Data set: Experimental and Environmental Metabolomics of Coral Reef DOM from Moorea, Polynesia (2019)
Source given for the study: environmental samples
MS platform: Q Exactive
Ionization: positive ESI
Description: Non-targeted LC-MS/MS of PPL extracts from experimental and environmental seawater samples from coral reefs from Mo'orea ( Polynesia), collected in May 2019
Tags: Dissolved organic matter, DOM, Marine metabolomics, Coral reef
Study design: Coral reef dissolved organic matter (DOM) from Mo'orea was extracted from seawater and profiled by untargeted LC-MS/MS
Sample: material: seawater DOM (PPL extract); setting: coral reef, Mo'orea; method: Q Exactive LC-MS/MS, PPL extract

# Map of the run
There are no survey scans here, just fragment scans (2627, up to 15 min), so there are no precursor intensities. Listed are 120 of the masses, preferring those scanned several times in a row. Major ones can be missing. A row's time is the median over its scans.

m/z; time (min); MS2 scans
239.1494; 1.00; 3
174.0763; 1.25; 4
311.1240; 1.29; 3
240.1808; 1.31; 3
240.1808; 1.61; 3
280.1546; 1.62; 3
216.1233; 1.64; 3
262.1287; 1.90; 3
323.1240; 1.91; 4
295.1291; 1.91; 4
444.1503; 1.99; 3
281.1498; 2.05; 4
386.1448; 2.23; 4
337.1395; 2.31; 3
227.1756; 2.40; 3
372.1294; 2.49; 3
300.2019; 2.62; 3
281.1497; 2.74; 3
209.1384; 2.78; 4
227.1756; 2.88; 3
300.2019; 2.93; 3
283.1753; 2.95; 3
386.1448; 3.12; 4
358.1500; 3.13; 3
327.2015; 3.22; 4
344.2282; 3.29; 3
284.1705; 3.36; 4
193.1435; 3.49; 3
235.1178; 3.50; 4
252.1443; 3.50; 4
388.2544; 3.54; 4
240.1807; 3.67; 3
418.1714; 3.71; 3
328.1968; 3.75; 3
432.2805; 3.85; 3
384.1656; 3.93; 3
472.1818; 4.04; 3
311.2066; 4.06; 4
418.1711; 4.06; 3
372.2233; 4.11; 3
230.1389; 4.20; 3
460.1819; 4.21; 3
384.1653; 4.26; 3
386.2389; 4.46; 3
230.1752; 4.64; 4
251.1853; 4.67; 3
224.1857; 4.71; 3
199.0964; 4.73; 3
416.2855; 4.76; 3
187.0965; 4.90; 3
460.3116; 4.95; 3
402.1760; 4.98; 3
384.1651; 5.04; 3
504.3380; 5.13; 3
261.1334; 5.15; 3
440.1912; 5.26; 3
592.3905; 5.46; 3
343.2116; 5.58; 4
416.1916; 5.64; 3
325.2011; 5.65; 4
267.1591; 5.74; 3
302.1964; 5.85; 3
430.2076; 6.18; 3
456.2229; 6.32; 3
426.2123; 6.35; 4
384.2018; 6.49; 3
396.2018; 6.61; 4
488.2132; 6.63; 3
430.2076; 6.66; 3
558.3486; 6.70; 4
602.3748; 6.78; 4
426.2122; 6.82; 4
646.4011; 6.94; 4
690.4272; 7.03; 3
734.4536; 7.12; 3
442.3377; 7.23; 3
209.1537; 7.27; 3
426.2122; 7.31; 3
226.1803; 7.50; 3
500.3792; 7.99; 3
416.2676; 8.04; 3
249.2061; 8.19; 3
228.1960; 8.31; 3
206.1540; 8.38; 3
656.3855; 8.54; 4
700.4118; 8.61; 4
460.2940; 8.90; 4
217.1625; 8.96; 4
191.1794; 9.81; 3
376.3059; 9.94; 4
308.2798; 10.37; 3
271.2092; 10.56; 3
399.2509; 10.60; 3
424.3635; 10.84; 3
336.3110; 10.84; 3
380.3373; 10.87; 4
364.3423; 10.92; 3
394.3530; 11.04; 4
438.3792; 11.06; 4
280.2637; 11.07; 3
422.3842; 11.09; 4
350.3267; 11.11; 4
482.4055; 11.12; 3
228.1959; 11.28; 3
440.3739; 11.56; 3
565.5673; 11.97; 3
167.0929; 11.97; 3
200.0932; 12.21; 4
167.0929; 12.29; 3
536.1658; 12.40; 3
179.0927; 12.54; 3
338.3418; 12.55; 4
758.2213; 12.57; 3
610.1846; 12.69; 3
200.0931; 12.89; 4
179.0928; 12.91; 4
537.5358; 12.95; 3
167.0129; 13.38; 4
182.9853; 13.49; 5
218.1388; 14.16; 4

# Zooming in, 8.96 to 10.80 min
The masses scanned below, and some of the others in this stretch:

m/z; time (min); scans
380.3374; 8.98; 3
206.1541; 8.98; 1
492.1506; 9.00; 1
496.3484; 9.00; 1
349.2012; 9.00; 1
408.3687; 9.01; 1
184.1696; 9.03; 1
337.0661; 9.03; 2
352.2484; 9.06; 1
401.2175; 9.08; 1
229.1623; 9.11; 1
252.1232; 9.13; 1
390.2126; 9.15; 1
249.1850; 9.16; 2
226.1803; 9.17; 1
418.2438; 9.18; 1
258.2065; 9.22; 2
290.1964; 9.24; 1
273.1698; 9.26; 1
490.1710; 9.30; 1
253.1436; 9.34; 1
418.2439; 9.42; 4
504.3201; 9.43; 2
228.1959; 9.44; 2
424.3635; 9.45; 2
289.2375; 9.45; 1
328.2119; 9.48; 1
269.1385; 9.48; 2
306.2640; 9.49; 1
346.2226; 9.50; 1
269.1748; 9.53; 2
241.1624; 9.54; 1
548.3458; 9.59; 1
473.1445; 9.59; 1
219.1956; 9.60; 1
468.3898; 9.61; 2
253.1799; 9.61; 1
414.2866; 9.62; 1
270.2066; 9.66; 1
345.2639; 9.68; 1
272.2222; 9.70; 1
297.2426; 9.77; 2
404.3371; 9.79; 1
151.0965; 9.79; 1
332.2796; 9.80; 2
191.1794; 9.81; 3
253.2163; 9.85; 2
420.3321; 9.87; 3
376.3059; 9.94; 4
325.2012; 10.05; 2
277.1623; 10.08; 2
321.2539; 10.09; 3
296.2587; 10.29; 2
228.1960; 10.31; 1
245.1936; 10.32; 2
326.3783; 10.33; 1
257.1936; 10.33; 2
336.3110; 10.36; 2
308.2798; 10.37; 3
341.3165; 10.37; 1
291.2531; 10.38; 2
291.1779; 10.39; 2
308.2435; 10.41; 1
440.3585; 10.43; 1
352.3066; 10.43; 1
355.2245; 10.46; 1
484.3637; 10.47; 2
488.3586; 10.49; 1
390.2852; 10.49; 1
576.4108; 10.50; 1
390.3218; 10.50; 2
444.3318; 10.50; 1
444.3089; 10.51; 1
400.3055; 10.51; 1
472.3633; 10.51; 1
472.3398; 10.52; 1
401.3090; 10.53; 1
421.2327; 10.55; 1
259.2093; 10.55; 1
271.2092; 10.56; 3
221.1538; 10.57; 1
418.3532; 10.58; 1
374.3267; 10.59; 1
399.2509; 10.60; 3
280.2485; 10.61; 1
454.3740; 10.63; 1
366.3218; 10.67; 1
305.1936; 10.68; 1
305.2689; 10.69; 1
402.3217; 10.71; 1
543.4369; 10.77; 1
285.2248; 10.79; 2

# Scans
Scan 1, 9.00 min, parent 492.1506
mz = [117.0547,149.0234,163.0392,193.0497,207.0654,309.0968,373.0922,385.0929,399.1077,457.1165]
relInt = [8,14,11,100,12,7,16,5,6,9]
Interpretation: Likely formula C23H22O11 ([M+NH4]+, ion C23H26NO11+).
Annotated peaks:
117.0547 C5H9O3+
149.0234 C8H5O3+
163.0392 C9H7O3+
193.0497 C10H9O4+
207.0654 C11H11O4+
309.0968 C15H17O7+
373.0922 C19H17O8+
385.0929 C20H17O8+
399.1077 C21H19O8+

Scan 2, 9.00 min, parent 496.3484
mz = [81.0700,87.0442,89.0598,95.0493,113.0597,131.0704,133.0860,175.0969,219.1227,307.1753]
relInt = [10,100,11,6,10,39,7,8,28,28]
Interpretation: Likely formula C24H46O9 ([M+NH4]+, ion C24H50NO9+).
Annotated peaks:
81.0700 C6H9+
87.0442 C4H7O2+
89.0598 C4H9O2+
95.0493 C6H7O+
113.0597 C6H9O2+
131.0704 C6H11O3+
133.0860 C6H13O3+
175.0969 C8H15O4+
219.1227 C10H19O5+
307.1753 C14H27O7+

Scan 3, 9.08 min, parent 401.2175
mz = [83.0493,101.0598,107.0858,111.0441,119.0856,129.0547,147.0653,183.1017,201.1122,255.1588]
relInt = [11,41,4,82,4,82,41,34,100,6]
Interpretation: Composition C20H33O8+; not identified further. Likely class: Carboxylic acids and derivatives.
Annotated peaks:
83.0493 C5H7O+
101.0598 C5H9O2+
107.0858 C8H11+
111.0441 C6H7O2+
119.0856 C9H11+
129.0547 C6H9O3+
147.0653 C6H11O4+
183.1017 C10H15O3+
201.1122 C10H17O4+
255.1588 C14H23O4+

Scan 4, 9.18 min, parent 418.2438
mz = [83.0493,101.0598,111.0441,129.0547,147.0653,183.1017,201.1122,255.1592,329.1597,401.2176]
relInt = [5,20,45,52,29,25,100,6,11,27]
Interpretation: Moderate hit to (AA-BD)2 cylic, O=C1CCCCC(=O)OCCCCOC(=O)CCCCC(=O)OCCCCO1; C20H32O8 as [M+NH4]+. The formula is firmer than the structure.
Annotated peaks:
83.0493 C5H7O+
101.0598 C5H9O2+
111.0441 C6H7O2+
129.0547 C6H9O3+
147.0653 C6H11O4+
183.1017 C10H15O3+
201.1122 C10H17O4+
255.1592 C14H23O4+
401.2176 C20H33O8+

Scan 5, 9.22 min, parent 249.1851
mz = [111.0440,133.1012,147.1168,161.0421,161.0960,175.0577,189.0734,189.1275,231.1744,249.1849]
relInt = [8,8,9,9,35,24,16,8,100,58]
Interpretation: Composition C16H25O2+; not identified further.
Annotated peaks:
111.0440 C6H7O2+
133.1012 C10H13+
147.1168 C11H15+
161.0960 C11H13O+
189.1275 C13H17O+
231.1744 C16H23O+
249.1849 precursor

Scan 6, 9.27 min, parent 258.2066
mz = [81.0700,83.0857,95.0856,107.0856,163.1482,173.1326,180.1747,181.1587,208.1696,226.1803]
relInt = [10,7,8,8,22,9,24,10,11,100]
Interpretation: Composition C14H28NO3+; not identified further. Likely class: Fatty Acyls.
Annotated peaks:
81.0700 C6H9+
83.0857 C6H11+
95.0856 C7H11+
107.0856 C8H11+
163.1482 C12H19+
173.1326 C13H17+
180.1747 C12H22N+
181.1587 C12H21O+
208.1696 C13H22NO+
226.1803 C13H24NO2+

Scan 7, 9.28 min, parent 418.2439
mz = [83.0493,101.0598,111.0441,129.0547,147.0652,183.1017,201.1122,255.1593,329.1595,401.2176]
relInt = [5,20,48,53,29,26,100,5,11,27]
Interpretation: Formula C20H32O8, ion [M+NH4]+. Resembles (AA-BD)2 cylic (C1CCCC(=O)OCCCCOC(=O)CCCCC(=O)OCCCCOC1=O) but not peak for peak; possibly an isomer.
Annotated peaks:
83.0493 C5H7O+
101.0598 C5H9O2+
111.0441 C6H7O2+
129.0547 C6H9O3+
147.0652 C6H11O4+
183.1017 C10H15O3+
201.1122 C10H17O4+
255.1593 C14H23O4+
401.2176 C20H33O8+

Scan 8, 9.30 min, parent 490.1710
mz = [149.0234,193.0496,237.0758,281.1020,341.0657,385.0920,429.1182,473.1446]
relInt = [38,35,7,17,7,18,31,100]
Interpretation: Likely formula C24H24O10 ([M+NH4]+, ion C24H28NO10+). Likely class: Carboxylic acids and derivatives.
Annotated peaks:
149.0234 C8H5O3+
193.0496 C10H9O4+
237.0758 C12H13O5+
281.1020 C14H17O6+
341.0657 C18H13O7+
385.0920 C20H17O8+
429.1182 C22H21O9+
473.1446 C24H25O10+
Chance of each structure for C24H24O10 [M+NH4]+:
O=C1OCCOCCOC(=O)c2ccc(cc2)C(=O)OCCOCCOC(=O)c2ccc1cc2 22%
O=C1OCCOCCOC(=O)c2cccc(c2)C(=O)OCCOCCOC(=O)c2cccc1c2 13%
O=C1OCCOCCOC(=O)c2ccccc2C(=O)OCCOCCOC(=O)c2ccccc21 5%
other 60%

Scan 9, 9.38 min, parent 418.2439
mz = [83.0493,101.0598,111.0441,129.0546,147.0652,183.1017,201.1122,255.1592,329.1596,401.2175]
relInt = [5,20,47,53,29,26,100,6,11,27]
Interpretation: Tentative: (AA-BD)2 cylic (C20H32O8, [M+NH4]+), O=C1CCCCC(=O)OCCCCOC(=O)CCCCC(=O)OCCCCO1, or a close isomer.
Annotated peaks:
83.0493 C5H7O+
101.0598 C5H9O2+
111.0441 C6H7O2+
129.0546 C6H9O3+
147.0652 C6H11O4+
183.1017 C10H15O3+
201.1122 C10H17O4+
255.1592 C14H23O4+
401.2175 C20H33O8+

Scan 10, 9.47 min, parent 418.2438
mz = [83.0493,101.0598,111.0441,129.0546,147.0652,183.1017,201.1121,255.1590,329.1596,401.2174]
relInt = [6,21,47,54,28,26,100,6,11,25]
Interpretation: C20H32O8, [M+NH4]+: (AA-BD)2 cylic or an isomer (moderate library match). C1CCOC(=O)CCCCC(=O)OCCCCOC(=O)CCCCC(=O)OC1.
Annotated peaks:
83.0493 C5H7O+
101.0598 C5H9O2+
111.0441 C6H7O2+
129.0546 C6H9O3+
147.0652 C6H11O4+
183.1017 C10H15O3+
201.1121 C10H17O4+
255.1590 C14H23O4+
401.2174 C20H33O8+

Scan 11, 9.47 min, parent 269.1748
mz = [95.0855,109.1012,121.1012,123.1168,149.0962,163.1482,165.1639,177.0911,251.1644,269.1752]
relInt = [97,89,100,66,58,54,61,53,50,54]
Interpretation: Likely formula C15H24O4 ([M+H]+, ion C15H25O4+).
Annotated peaks:
95.0855 C7H11+
109.1012 C8H13+
121.1012 C9H13+
123.1168 C9H15+
149.0962 C10H13O+
163.1482 C12H19+
165.1639 C12H21+
251.1644 C15H23O3+
269.1752 precursor

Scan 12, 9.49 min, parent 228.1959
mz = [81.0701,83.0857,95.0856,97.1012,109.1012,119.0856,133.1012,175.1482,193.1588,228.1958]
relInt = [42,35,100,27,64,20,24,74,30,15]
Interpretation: Composition C13H26NO2+; not identified further. Likely class: Fatty Acyls.
Annotated peaks:
81.0701 C6H9+
83.0857 C6H11+
95.0856 C7H11+
97.1012 C7H13+
109.1012 C8H13+
119.0856 C9H11+
133.1012 C10H13+
175.1482 C13H19+
193.1588 C13H21O+
228.1958 precursor

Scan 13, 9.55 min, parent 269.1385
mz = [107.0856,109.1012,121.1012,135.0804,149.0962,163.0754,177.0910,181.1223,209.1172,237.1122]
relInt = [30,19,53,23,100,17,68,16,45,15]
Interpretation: Composition C14H21O5+; not identified further.
Annotated peaks:
107.0856 C8H11+
109.1012 C8H13+
121.1012 C9H13+
135.0804 C9H11O+
149.0962 C10H13O+
163.0754 C10H11O2+
177.0910 C11H13O2+
181.1223 C11H17O2+
209.1172 C12H17O3+
237.1122 C13H17O4+

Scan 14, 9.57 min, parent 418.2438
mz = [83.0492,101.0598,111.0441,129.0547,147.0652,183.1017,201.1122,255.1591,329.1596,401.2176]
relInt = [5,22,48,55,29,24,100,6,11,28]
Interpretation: Composition C20H36NO8+; not identified further.
Annotated peaks:
83.0492 C5H7O+
101.0598 C5H9O2+
111.0441 C6H7O2+
129.0547 C6H9O3+
147.0652 C6H11O4+
183.1017 C10H15O3+
201.1122 C10H17O4+
255.1591 C14H23O4+
329.1596 C16H25O7+
401.2176 C20H33O8+

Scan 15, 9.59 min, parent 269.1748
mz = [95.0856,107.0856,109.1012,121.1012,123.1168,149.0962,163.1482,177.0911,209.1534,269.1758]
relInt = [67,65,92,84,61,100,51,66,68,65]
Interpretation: Likely formula C15H24O4 ([M+H]+, ion C15H25O4+).
Annotated peaks:
95.0856 C7H11+
107.0856 C8H11+
109.1012 C8H13+
121.1012 C9H13+
123.1168 C9H15+
149.0962 C10H13O+
163.1482 C12H19+
209.1534 C13H21O2+
269.1758 precursor

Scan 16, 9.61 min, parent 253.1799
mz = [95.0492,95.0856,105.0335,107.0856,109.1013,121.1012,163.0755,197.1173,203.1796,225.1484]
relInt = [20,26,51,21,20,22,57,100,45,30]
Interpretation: Composition C15H25O3+; not identified further.
Annotated peaks:
95.0492 C6H7O+
95.0856 C7H11+
105.0335 C7H5O+
107.0856 C8H11+
109.1013 C8H13+
121.1012 C9H13+
197.1173 C11H17O3+
225.1484 C13H21O3+

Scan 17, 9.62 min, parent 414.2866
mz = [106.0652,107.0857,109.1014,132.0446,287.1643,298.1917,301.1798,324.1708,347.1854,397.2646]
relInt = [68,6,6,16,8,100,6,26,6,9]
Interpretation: Likely formula C23H32N4O2 ([M+NH4]+, ion C23H36N5O2+). Likely class: Benzene and substituted derivatives.
Annotated peaks:
106.0652 C7H8N+
107.0857 C8H11+
109.1014 C8H13+
132.0446 C8H6NO+
298.1917 C18H24N3O+
Chance of each structure for C23H32N4O2 [M+NH4]+:
CCCCNC(=O)Nc1ccc(Cc2ccc(NC(=O)NCCCC)cc2)cc1 47%
CC(C)CNC(=O)Nc1ccc(Cc2ccc(NC(=O)NCC(C)C)cc2)cc1 16%
other 37%

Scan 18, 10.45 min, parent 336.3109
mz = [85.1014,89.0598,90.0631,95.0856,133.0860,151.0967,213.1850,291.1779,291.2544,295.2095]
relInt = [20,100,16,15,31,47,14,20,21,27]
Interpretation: Tentatively Triethylene Glycol Monododecyl Ether, CCCCCCCCCCCCOCCOCCOCCO or a related isomer (C18H38O4, [M+NH4]+).
Annotated peaks:
85.1014 C6H13+
95.0856 C7H11+
151.0967 C6H15O4+

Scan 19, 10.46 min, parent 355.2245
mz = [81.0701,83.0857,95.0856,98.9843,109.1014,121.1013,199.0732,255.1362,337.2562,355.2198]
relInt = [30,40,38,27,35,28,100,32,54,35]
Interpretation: Best ion formula, uncertain: C16H36O6P+. The call may need more than this one scan.
Annotated peaks:
81.0701 C6H9+
83.0857 C6H11+
95.0856 C7H11+
98.9843 H4O4P+
109.1014 C8H13+
121.1013 C9H13+
199.0732 C6H16O5P+
255.1362 C10H24O5P+

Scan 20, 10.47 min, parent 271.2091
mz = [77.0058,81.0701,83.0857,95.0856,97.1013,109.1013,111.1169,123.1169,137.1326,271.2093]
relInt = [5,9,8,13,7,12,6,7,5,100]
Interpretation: Likely formula C16H30OS ([M+H]+, ion C16H31OS+).
Annotated peaks:
77.0058 C2H5OS+
81.0701 C6H9+
83.0857 C6H11+
95.0856 C7H11+
97.1013 C7H13+
109.1013 C8H13+
111.1169 C8H15+
123.1169 C9H15+
137.1326 C10H17+
271.2093 precursor

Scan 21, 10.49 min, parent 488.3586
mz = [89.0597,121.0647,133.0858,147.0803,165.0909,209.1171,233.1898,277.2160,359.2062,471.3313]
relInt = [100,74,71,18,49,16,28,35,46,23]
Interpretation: [M+NH4]+ of C26H46O7, probably CC(C)(C)CC(C)(C)c1ccc(OCCOCCOCCOCCOCCOCCO)cc1. Likely class: Benzene and substituted derivatives.
Annotated peaks:
121.0647 C8H9O+
147.0803 C10H11O+
165.0909 C10H13O2+
209.1171 C12H17O3+
233.1898 C16H25O+ (piece *CCOc1ccc(C(C)(C)CC(C)(C)C)cc1)
359.2062 C18H31O7+ (piece *c1ccc(OCCOCCOCCOCCOCCOCCO)cc1)
471.3313 C26H47O7+
Chance of each structure for C26H46O7 [M+NH4]+:
CC(C)(C)CC(C)(C)c1ccc(OCCOCCOCCOCCOCCOCCO)cc1 78%
other 22%

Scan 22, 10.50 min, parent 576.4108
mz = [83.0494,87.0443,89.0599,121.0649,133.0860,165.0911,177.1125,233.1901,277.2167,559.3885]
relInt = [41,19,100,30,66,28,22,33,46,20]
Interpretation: Tentatively Anapoe-X-114, CC(C)(C)CC(C)(C)c1ccc(OCCOCCOCCOCCOCCOCCOCCOCCO)cc1 (C30H54O9, [M+NH4]+).
Annotated peaks:
83.0494 C5H7O+
87.0443 C4H7O2+
89.0599 C4H9O2+
121.0649 C8H9O+
133.0860 C6H13O3+
165.0911 C10H13O2+
177.1125 C8H17O4+
233.1901 C16H25O+
277.2167 C18H29O2+
Chance of each structure for C30H54O9 [M+NH4]+:
Anapoe-X-114, CC(C)(C)CC(C)(C)c1ccc(OCCOCCOCCOCCOCCOCCOCCOCCO)cc1 50%
CCCCCCCCc1ccc(OCCOCCOCCOCCOCCOCCOCCOCCO)cc1 11%
other 39%

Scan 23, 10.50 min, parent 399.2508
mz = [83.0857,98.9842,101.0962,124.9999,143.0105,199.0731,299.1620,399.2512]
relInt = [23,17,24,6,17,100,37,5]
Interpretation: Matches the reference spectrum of Tri(butoxyethyl)phosphate. Formula C18H39O7P, ion [M+H]+, structure CCCCOCCOP(=O)(OCCOCCCC)OCCOCCCC. Class: Organic acids and derivatives / Organic phosphoric acids and derivatives.
Annotated peaks:
83.0857 C6H11+
98.9842 H4O4P+
101.0962 C6H13O+ (piece *CCOCCCC)
124.9999 C2H6O4P+
143.0105 C2H8O5P+
199.0731 C6H16O5P+
299.1620 C12H28O6P+ (piece *OP(=O)(OCCOCCCC)OCCOCCCC)
399.2512 precursor

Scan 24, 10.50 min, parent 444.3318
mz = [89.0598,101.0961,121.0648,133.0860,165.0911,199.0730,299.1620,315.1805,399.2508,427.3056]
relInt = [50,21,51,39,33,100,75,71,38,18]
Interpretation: Composition C24H46NO6+; not identified further. Likely class: Benzene and substituted derivatives.
Annotated peaks:
101.0961 C6H13O+
121.0648 C8H9O+
165.0911 C10H13O2+
315.1805 C16H27O6+
427.3056 C24H43O6+

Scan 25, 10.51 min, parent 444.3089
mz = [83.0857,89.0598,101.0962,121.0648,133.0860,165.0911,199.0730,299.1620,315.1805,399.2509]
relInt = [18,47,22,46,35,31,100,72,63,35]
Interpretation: Best ion formula, uncertain: C20H47NO7P+. A better scan would help confirm this.
Annotated peaks:
83.0857 C6H11+
89.0598 C4H9O2+
101.0962 C6H13O+
121.0648 C8H9O+
133.0860 C6H13O3+
165.0911 C10H13O2+
199.0730 C6H16O5P+
299.1620 C12H28O6P+
399.2509 C18H40O7P+

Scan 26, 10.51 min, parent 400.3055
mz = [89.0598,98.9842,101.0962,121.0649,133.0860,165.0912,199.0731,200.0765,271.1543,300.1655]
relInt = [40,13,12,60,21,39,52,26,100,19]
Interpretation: Tentatively Triton X-45(n=4), CC(C)(C)CC(C)(C)c1ccc(OCCOCCOCCOCCO)cc1 or a related isomer (C22H38O5, [M+NH4]+).
Annotated peaks:
101.0962 C6H13O+
121.0649 C8H9O+
165.0912 C10H13O2+
271.1543 C14H23O5+
Chance of each structure for C22H38O5 [M+NH4]+:
Triton X-45(n=4), CC(C)(C)CC(C)(C)c1ccc(OCCOCCOCCOCCO)cc1 35%
other 65%

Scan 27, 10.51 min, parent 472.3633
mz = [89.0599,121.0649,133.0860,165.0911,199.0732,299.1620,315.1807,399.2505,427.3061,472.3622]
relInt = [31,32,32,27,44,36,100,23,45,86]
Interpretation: Likely formula C26H46O6 ([M+NH4]+, ion C26H50NO6+). Likely class: Benzene and substituted derivatives.
Annotated peaks:
121.0649 C8H9O+
165.0911 C10H13O2+
315.1807 C16H27O6+
427.3061 C24H43O6+
472.3622 precursor
Chance of each structure for C26H46O6 [M+NH4]+:
CCOCCOCCOCCOCCOCCOc1ccc(C(C)(C)CC(C)(C)C)cc1 11%
CCCCCCCC(C)(C)c1ccc(OCCOCCOCCOCCOCCO)cc1 (in silico) 3%
other 86%

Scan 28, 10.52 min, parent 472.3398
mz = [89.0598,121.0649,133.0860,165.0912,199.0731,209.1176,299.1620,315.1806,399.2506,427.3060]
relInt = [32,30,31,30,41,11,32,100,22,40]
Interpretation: By mass alone: 165.0912 C10H13O2+, 133.0860 C6H13O3+, 121.0649 C8H9O+, 89.0598 C4H9O2+. Commonly read as 133.0860 (polyethylene glycol unit), 89.0598 (polyethylene glycol unit), though other structures fit. No confident formula. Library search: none.

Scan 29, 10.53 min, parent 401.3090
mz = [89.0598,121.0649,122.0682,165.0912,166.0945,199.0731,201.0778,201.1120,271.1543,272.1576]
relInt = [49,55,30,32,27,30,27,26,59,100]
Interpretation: Likely formula C22H38O5 ([M+NH4]+, ion C22H42NO5+). The selected precursor is its M+1 isotope peak.

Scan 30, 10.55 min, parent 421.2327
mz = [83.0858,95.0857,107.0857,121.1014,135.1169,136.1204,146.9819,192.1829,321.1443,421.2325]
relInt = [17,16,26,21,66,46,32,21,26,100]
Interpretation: Appears at about the same time as scan 23, and the two masses fit one molecule, C18H39O7P, as [M+H]+ there and [M+Na]+ here. [M+Na]+ of C18H39O7P, probably Tri(butoxyethyl)phosphate, CCCCOCCOP(=O)(OCCOCCCC)OCCOCCCC. Likely class: Organic phosphoric acids and derivatives. A better scan would help confirm this.
Annotated peaks:
83.0858 C6H11+
95.0857 C7H11+
107.0857 C8H11+
121.1014 C9H13+
135.1169 C10H15+
146.9819 C2H5NaO4P+
321.1443 C12H27NaO6P+
421.2325 precursor
Chance of each structure for C18H39O7P [M+Na]+:
Tri(butoxyethyl)phosphate, CCCCOCCOP(=O)(OCCOCCCC)OCCOCCCC 73%
tris(6-hydroxyhexyl) phosphate, O=P(OCCCCCCO)(OCCCCCCO)OCCCCCCO 5%
tris[2-(2-methylpropoxy)ethyl] phosphate, CC(C)COCCOP(=O)(OCCOCC(C)C)OCCOCC(C)C 5%
other 17%

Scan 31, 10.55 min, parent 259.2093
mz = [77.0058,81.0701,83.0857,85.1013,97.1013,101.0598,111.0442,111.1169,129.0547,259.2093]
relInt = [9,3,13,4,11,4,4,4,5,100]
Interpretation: Likely formula C15H30OS ([M+H]+, ion C15H31OS+).
Annotated peaks:
77.0058 C2H5OS+
81.0701 C6H9+
83.0857 C6H11+
85.1013 C6H13+
97.1013 C7H13+
111.1169 C8H15+
259.2093 precursor

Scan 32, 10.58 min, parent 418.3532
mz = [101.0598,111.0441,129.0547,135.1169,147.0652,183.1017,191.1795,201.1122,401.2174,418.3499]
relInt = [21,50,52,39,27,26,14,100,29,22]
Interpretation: Best ion formula, uncertain: C23H48NO5+. This ion alone may not settle the call.
Annotated peaks:
101.0598 C5H9O2+
111.0441 C6H7O2+
129.0547 C6H9O3+
135.1169 C10H15+
147.0652 C6H11O4+
183.1017 C10H15O3+
191.1795 C14H23+
201.1122 C10H17O4+
418.3499 precursor

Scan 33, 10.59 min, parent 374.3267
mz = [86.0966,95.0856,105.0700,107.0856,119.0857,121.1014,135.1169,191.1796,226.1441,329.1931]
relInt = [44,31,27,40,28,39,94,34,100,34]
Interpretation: Best ion formula, uncertain: C21H44NO4+.
Annotated peaks:
86.0966 C5H12N+
95.0856 C7H11+
105.0700 C8H9+
107.0856 C8H11+
119.0857 C9H11+
121.1014 C9H13+
135.1169 C10H15+
191.1796 C14H23+

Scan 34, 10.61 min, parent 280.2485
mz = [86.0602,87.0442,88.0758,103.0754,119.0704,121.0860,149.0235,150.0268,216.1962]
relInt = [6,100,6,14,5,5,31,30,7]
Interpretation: Best ion formula, uncertain: C14H34NO4+. The call may need more than this one scan.
Annotated peaks:
87.0442 C4H7O2+
103.0754 C5H11O2+
119.0704 C5H11O3+
121.0860 C5H13O3+
216.1962 C12H26NO2+
Chance of each structure for C14H30O4 [M+NH4]+:
2-[2-(2-octoxyethoxy)ethoxy]ethanol, CCCCCCCCOCCOCCOCCO 31%
other 69%

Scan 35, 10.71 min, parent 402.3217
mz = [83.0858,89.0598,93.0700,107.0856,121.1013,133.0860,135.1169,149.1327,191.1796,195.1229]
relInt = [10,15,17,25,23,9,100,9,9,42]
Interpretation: Composition C22H44NO5+; not identified further.
Annotated peaks:
83.0858 C6H11+
93.0700 C7H9+
107.0856 C8H11+
121.1013 C9H13+
135.1169 C10H15+
149.1327 C11H17+
191.1796 C14H23+
195.1229 C8H19O5+

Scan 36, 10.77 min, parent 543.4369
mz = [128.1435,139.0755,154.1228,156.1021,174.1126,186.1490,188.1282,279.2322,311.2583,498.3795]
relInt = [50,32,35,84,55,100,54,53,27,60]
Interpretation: Composition C30H59N2O6+; not identified further.
Annotated peaks:
128.1435 C8H18N+
139.0755 C8H11O2+
154.1228 C9H16NO+
156.1021 C8H14NO2+
174.1126 C8H16NO3+
186.1490 C10H20NO2+
188.1282 C9H18NO3+
279.2322 C18H31O2+
311.2583 C19H35O3+
498.3795 C28H52NO6+

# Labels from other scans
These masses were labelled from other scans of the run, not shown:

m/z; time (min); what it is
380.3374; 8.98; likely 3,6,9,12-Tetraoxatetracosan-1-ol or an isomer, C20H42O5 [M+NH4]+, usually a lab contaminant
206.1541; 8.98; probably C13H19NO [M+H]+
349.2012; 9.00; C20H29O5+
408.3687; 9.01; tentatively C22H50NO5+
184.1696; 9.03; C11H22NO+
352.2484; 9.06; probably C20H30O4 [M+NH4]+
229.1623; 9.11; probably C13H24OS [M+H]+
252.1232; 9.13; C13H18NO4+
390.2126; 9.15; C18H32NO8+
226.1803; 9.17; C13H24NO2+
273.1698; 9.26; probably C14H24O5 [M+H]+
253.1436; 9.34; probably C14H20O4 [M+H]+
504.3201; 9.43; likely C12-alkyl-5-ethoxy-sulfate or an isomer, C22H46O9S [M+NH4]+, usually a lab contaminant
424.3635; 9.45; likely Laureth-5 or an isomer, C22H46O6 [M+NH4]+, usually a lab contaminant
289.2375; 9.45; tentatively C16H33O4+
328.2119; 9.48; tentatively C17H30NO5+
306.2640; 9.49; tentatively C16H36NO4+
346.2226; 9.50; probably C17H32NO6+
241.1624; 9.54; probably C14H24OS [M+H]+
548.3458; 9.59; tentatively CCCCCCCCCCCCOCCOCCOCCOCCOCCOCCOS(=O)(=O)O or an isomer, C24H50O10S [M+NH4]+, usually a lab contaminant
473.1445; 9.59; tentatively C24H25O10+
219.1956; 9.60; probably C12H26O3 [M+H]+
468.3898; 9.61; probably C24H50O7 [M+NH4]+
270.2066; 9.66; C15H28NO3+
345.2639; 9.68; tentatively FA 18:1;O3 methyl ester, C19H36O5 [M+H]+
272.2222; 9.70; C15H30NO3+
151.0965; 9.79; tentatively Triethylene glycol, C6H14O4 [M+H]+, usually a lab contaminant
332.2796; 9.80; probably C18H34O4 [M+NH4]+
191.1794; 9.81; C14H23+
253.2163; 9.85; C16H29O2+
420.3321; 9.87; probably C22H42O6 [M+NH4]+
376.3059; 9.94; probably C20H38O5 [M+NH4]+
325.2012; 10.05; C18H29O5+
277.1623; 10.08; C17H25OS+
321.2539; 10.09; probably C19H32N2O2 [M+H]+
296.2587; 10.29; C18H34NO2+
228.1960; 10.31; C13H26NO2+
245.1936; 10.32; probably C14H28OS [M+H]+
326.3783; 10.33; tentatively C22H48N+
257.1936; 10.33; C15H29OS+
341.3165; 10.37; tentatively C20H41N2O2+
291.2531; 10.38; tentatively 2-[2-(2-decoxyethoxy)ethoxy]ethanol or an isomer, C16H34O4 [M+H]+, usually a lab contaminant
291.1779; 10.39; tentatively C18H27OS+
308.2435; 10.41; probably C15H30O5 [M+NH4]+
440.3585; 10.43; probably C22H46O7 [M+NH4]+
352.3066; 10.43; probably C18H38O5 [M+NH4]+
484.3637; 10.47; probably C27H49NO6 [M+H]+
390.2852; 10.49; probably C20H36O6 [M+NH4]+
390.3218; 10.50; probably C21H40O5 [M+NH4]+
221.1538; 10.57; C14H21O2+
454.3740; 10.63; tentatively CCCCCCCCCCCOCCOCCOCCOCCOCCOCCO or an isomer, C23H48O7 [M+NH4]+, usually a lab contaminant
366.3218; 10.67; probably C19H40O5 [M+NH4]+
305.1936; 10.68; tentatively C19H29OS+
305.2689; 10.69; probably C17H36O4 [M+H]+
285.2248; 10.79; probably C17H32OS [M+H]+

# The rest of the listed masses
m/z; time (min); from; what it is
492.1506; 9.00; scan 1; probably C23H22O11 [M+NH4]+
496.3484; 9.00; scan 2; probably C24H46O9 [M+NH4]+
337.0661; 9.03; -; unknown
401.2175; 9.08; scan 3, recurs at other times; C20H33O8+ (perhaps background, or a peak's tail)
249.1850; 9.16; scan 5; C16H25O2+
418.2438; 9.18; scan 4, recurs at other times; tentatively (AA-BD)2 cylic or an isomer, C20H32O8 [M+NH4]+, usually a lab contaminant (perhaps background, or a peak's tail)
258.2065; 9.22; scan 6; C14H28NO3+
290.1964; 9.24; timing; probably [M+NH4]+ of the molecule that gives 273.1698 (C14H24O5)
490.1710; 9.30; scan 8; probably C24H24O10 [M+NH4]+
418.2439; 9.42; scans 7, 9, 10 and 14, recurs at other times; tentatively (AA-BD)2 cylic or an isomer, C20H32O8 [M+NH4]+, usually a lab contaminant (perhaps background, or a peak's tail)
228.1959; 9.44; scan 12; C13H26NO2+
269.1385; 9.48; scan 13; C14H21O5+
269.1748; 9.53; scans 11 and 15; probably C15H24O4 [M+H]+
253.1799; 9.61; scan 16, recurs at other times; C15H25O3+ (perhaps background, or a peak's tail)
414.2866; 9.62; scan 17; probably C23H32N4O2 [M+NH4]+
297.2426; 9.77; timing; probably [M+H-H2O]+ of the molecule that gives 332.2796 (C18H34O4)
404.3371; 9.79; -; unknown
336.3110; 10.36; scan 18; tentatively Triethylene Glycol Monododecyl Ether or an isomer, C18H38O4 [M+NH4]+, usually a lab contaminant
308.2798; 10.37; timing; probably [M+NH4]+ of the molecule that gives 291.2531 (tentatively 2-[2-(2-decoxyethoxy)ethoxy]ethanol or an isomer), usually a lab contaminant
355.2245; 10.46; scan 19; tentatively C16H36O6P+
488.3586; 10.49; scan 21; likely CC(C)(C)CC(C)(C)c1ccc(OCCOCCOCCOCCOCCOCCO)cc1, C26H46O7 [M+NH4]+, usually a lab contaminant
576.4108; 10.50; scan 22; tentatively Anapoe-X-114, C30H54O9 [M+NH4]+, usually a lab contaminant
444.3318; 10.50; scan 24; C24H46NO6+
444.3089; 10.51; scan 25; tentatively C20H47NO7P+
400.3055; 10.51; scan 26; tentatively Triton X-45(n=4) or an isomer, C22H38O5 [M+NH4]+, usually a lab contaminant
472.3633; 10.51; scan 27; probably C26H46O6 [M+NH4]+
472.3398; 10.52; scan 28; unknown
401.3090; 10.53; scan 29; perhaps an isotope peak of C22H42NO5+
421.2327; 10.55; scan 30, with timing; probably [M+Na]+ of the molecule that gives 399.2509 (putatively Tri(butoxyethyl)phosphate), usually a lab contaminant
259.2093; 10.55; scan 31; probably C15H30OS [M+H]+
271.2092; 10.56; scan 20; probably C16H30OS [M+H]+
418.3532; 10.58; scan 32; tentatively C23H48NO5+
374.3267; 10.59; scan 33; tentatively C21H44NO4+
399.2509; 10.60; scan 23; putatively Tri(butoxyethyl)phosphate, C18H39O7P [M+H]+, usually a lab contaminant
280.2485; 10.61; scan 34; tentatively C14H34NO4+
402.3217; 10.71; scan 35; C22H44NO5+
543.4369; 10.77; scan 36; C30H59N2O6+

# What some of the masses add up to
- At 9.26 min, 2 masses probably come from one molecule, C14H24O5: 273.1698 [M+H]+ and 290.1964 [M+NH4]+.
- At 9.80 min, 2 masses probably come from one molecule, C18H34O4: 332.2796 [M+NH4]+ and 297.2426 [M+H-H2O]+.
- At 10.38 min, 2 masses probably come from one molecule, tentatively 2-[2-(2-decoxyethoxy)ethoxy]ethanol or an isomer (C16H34O4), usually a lab contaminant: 291.2531 [M+H]+ and 308.2798 [M+NH4]+.
- At 10.60 min, 2 masses probably come from one molecule, putatively Tri(butoxyethyl)phosphate (C18H39O7P), usually a lab contaminant: 399.2509 [M+H]+ and 421.2327 [M+Na]+.